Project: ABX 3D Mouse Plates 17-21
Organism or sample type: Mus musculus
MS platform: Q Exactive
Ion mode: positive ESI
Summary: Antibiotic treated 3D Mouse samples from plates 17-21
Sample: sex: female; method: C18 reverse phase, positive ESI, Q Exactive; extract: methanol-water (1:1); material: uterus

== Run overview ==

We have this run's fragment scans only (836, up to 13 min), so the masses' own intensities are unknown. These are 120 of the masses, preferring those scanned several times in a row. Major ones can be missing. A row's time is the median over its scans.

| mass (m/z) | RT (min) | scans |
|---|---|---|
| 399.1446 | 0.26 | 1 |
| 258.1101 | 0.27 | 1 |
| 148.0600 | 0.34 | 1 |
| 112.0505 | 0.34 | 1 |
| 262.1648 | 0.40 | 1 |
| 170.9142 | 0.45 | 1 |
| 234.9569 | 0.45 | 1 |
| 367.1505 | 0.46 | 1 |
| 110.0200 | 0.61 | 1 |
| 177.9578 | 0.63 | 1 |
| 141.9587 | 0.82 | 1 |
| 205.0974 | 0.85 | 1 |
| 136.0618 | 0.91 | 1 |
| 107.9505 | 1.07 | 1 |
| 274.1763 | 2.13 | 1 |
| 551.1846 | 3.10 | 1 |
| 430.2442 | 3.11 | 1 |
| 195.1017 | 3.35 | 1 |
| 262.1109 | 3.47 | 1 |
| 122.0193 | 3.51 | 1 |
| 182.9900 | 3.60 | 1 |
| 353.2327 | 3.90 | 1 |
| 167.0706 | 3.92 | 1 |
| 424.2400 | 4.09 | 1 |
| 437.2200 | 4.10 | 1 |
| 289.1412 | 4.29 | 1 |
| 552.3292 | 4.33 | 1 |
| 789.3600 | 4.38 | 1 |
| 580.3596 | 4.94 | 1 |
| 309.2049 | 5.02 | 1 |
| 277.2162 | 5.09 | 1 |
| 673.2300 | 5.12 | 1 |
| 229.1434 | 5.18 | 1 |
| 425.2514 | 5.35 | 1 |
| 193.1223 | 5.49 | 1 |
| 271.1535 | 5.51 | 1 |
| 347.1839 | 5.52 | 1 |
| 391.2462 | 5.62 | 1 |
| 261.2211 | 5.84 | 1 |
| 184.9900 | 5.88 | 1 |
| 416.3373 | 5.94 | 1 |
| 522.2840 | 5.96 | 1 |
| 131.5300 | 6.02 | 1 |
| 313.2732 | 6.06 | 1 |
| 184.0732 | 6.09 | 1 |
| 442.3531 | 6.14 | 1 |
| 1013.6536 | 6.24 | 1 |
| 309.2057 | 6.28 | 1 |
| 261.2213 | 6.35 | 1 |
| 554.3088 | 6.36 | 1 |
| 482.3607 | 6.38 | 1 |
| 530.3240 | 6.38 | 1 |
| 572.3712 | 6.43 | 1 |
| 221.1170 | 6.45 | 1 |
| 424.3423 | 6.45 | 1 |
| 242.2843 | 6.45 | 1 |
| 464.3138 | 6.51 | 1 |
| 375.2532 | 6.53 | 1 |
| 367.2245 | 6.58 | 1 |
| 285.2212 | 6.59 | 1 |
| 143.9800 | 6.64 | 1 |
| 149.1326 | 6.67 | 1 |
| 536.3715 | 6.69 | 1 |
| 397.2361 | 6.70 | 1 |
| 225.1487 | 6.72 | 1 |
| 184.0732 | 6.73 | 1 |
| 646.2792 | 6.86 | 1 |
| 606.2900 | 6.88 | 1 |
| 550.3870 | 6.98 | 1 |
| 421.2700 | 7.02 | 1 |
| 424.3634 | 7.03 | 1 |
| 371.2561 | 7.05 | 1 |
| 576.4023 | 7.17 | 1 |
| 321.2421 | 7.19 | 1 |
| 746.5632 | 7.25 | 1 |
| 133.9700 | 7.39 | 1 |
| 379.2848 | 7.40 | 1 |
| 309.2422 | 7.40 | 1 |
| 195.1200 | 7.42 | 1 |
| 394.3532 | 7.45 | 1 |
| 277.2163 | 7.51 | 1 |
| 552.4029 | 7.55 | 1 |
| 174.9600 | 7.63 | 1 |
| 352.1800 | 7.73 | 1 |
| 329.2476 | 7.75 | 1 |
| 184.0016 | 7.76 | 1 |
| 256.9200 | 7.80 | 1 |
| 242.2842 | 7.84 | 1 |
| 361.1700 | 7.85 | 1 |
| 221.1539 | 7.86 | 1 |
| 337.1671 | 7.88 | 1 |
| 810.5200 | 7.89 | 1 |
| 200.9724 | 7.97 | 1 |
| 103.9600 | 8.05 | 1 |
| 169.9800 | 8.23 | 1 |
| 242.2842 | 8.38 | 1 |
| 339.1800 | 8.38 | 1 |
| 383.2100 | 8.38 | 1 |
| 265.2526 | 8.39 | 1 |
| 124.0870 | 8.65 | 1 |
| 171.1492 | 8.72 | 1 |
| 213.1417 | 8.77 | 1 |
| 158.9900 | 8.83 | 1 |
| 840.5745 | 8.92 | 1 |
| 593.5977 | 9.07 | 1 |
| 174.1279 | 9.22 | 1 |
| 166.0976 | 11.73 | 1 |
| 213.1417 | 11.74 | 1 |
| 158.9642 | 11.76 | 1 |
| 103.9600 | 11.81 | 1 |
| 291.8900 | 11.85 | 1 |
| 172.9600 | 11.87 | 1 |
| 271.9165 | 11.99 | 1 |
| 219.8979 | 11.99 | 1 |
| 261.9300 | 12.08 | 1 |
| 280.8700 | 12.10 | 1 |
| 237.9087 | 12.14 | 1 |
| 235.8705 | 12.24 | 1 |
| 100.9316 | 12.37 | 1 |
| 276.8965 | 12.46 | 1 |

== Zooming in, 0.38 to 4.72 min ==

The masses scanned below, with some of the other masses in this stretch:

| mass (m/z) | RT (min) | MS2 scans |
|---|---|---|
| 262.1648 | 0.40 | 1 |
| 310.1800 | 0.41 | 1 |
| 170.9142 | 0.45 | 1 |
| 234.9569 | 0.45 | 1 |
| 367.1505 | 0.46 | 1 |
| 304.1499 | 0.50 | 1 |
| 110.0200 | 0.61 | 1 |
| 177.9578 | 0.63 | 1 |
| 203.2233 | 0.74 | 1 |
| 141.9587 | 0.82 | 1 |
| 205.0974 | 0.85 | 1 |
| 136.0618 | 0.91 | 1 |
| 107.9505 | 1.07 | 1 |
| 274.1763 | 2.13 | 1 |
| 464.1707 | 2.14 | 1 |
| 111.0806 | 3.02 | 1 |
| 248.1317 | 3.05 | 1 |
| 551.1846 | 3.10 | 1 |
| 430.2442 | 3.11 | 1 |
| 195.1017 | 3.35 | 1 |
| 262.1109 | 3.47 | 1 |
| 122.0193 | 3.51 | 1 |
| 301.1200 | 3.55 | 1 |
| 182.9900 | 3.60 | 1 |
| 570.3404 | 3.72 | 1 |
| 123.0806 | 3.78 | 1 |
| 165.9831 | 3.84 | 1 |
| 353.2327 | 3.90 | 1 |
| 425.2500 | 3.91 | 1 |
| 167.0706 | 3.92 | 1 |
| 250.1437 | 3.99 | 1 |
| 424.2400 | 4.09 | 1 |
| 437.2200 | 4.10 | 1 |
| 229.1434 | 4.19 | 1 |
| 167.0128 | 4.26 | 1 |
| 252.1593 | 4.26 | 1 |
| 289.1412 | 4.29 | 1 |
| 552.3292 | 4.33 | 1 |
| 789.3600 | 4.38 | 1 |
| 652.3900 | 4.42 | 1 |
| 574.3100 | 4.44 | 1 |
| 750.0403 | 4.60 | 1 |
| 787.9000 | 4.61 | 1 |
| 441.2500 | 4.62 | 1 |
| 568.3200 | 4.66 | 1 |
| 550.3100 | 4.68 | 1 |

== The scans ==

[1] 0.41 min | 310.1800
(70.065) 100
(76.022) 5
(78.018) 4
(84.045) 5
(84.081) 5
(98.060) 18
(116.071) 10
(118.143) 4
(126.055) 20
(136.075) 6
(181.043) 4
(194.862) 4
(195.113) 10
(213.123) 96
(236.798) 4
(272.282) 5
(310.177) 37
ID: By mass alone: 126.055 C6H8NO2+, 116.071 C5H10NO2+, 98.060 C5H8NO+, 84.081 C5H10N+, 70.065 C4H8N+. Commonly read as 70.065 (proline immonium), though other structures fit. No confident formula. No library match.

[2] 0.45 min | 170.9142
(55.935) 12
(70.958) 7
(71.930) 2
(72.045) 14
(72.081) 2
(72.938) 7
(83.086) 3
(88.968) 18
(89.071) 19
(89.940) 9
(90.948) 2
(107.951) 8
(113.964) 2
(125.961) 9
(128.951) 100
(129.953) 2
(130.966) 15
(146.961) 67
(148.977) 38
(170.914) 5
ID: Reads as inorganic or metal-containing ion.

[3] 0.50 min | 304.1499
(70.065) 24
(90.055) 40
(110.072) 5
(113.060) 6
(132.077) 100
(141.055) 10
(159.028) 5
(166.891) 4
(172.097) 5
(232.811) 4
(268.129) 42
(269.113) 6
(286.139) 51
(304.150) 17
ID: Precursor loses H2O to 286.139, 2 H2O to 268.129. C12H22N3O6+; most likely C12H21N3O6 as [M+H]+. No structure assigned. A better scan would help confirm this.

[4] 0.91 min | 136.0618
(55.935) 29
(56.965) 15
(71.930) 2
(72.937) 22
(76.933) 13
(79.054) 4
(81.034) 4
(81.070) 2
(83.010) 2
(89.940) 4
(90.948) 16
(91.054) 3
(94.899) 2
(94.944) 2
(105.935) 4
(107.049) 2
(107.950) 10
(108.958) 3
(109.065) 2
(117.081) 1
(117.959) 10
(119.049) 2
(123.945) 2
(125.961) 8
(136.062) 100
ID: Reads as inorganic or metal-containing ion.

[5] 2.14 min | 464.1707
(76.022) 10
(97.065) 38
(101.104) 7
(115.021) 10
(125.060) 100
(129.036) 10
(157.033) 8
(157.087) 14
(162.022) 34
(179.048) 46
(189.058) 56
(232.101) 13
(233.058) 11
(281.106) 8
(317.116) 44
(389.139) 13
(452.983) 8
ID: Precursor loses C2H5NO2 to 389.139. Best ion formula, uncertain: C18H30N3O9S+.

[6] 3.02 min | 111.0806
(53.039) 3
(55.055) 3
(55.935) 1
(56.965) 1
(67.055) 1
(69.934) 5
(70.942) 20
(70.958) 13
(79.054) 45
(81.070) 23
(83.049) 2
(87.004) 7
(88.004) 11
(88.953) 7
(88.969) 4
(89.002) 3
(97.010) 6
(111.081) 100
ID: Precursor loses CH2O to 81.070, CH4O to 79.054. The ion is C7H11O+.

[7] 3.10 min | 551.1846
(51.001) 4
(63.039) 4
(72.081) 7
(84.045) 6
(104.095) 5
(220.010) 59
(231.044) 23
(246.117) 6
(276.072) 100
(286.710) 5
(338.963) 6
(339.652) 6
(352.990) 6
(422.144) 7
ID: By mass alone: 84.045 C4H6NO+, 72.081 C4H10N+. No confident formula. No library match.

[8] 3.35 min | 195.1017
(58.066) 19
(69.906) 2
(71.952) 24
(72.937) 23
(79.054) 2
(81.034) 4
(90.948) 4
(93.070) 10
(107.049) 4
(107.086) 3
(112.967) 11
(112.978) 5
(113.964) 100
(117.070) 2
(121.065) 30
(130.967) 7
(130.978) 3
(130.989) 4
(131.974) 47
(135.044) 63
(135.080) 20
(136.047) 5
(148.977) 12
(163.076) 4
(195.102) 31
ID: Precursor loses C2H4O2 to 135.080. Best ion formula, uncertain: C11H15O3+.

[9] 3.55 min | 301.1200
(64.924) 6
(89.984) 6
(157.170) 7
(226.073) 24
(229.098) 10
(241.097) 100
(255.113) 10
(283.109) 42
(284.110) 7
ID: Precursor loses H2O to 283.109. C16H17N2O4+; most likely C16H16N2O4 as [M+H]+. No structure assigned.
Candidates for C16H16N2O4 [M+H]+, with the chance of each:
C=CC1=C(C)C(=CC2=NC(=O)C(CCC(=O)O)=C2C)NC1=O: 0.16
none of these: 0.84

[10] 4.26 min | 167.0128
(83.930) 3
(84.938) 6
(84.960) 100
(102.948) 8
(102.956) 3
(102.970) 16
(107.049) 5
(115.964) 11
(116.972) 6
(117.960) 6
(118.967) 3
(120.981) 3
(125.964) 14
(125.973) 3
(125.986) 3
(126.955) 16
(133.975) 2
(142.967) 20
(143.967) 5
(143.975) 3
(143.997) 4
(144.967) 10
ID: Reads as inorganic or metal-containing ion.

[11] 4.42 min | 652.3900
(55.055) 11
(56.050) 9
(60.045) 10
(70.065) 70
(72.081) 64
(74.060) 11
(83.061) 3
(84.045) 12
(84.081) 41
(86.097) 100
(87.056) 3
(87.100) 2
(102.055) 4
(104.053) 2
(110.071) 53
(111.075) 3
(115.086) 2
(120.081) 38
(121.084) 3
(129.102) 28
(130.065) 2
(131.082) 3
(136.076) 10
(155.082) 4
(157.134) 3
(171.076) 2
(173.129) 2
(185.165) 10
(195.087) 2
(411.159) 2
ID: By mass alone: 110.071 C5H8N3+, 86.097 C5H12N+, 84.081 C5H10N+, 72.081 C4H10N+, 70.065 C4H8N+. Commonly read as 110.071 (histidine immonium), 86.097 (leucine or isoleucine immonium), 84.081 (lysine or pipecolate immonium), though other structures fit. No confident formula. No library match.

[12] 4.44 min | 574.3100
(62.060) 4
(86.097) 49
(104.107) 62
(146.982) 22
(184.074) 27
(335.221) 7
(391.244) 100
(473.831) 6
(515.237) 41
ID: Precursor loses C3H9N to 515.237. Tentatively the lipid LPC 18:2;O2 (C26H50NO9P, [M+Na]+).

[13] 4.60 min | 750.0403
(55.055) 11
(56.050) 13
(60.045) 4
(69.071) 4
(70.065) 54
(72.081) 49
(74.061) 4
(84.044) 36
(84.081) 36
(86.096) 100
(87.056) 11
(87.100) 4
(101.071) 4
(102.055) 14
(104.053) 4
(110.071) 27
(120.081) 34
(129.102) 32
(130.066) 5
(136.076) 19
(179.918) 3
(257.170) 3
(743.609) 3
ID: By mass alone: 86.096 C5H12N+, 84.081 C5H10N+, 84.044 C4H6NO+, 72.081 C4H10N+, 70.065 C4H8N+. Commonly read as 86.096 (leucine or isoleucine immonium), 84.081 (lysine or pipecolate immonium), 84.044 (glutamate or glutamine fragment), though other structures fit. No confident formula. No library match.

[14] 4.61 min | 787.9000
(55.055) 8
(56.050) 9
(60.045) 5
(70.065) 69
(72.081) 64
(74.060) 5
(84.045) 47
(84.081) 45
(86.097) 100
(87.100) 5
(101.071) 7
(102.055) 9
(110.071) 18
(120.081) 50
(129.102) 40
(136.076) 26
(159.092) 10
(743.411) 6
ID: By mass alone: 120.081 C8H10N+, 86.097 C5H12N+, 84.045 C4H6NO+, 72.081 C4H10N+, 70.065 C4H8N+. Commonly read as 120.081 (phenylalanine immonium), 86.097 (leucine or isoleucine immonium), 84.045 (glutamate or glutamine fragment), though other structures fit. No confident formula. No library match.

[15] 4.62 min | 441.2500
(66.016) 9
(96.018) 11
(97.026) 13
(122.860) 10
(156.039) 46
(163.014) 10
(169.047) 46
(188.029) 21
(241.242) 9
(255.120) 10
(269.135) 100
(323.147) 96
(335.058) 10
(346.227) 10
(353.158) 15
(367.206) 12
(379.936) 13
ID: Best ion formula, uncertain: C24H33N4O4+. A better scan would help confirm this.

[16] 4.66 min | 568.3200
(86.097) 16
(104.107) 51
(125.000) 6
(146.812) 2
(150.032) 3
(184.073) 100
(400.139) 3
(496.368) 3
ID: By mass alone: 104.107 C5H14NO+, 86.097 C5H12N+. Commonly read as 104.107 (choline), though other structures fit. No confident formula. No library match.

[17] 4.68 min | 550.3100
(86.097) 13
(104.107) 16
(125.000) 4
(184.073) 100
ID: By mass alone: 104.107 C5H14NO+, 86.097 C5H12N+. Commonly read as 104.107 (choline), though other structures fit. Candidate ion formulas, none certain: C26H45N3NaO8+ 0.15. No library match.

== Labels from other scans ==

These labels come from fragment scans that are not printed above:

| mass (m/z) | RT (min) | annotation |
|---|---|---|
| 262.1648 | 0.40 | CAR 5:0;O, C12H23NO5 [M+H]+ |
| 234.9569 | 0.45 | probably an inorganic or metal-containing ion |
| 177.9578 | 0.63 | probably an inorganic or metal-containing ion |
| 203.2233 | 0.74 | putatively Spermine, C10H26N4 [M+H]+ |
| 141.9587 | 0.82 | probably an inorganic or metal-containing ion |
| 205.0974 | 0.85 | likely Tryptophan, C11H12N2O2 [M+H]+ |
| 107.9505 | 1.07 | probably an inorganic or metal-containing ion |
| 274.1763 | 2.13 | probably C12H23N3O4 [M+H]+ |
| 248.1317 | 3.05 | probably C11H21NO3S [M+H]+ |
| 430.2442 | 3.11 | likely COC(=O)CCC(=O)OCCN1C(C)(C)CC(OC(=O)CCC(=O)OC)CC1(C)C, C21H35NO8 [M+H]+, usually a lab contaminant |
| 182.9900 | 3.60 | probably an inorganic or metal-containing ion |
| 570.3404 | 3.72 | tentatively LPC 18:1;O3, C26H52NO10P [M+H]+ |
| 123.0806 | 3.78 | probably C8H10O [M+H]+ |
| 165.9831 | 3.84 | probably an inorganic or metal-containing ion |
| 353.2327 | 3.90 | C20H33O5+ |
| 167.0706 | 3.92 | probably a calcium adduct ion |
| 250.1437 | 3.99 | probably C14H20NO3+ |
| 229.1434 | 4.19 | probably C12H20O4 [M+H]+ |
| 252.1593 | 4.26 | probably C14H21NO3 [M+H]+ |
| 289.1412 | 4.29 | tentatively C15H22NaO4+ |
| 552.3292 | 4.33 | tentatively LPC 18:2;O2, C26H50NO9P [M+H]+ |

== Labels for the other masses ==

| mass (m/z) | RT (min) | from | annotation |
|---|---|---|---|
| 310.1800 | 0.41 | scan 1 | unlabelled |
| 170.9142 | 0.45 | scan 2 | probably an inorganic or metal-containing ion |
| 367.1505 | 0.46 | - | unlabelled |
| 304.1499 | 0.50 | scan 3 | probably C12H21N3O6 [M+H]+ |
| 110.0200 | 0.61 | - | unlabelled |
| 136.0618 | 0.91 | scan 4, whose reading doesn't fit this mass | unlabelled |
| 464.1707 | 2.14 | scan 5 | tentatively C18H30N3O9S+ |
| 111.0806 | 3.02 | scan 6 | probably C7H11O+ |
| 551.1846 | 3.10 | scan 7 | unlabelled |
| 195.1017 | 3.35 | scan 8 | tentatively C11H15O3+ |
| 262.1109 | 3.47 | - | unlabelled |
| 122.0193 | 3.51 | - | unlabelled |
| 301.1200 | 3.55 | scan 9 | probably C16H16N2O4 [M+H]+ |
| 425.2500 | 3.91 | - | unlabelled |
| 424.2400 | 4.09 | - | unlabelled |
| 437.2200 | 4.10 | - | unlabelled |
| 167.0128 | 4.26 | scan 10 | probably an inorganic or metal-containing ion |
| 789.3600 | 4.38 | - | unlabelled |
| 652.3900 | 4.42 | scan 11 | unlabelled |
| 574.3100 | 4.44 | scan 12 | tentatively LPC 18:2;O2, C26H50NO9P [M+Na]+ |
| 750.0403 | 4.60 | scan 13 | unlabelled |
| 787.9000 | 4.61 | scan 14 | unlabelled |
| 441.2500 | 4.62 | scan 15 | tentatively C24H33N4O4+ |
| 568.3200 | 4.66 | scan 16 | unlabelled |
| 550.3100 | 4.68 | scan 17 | unlabelled |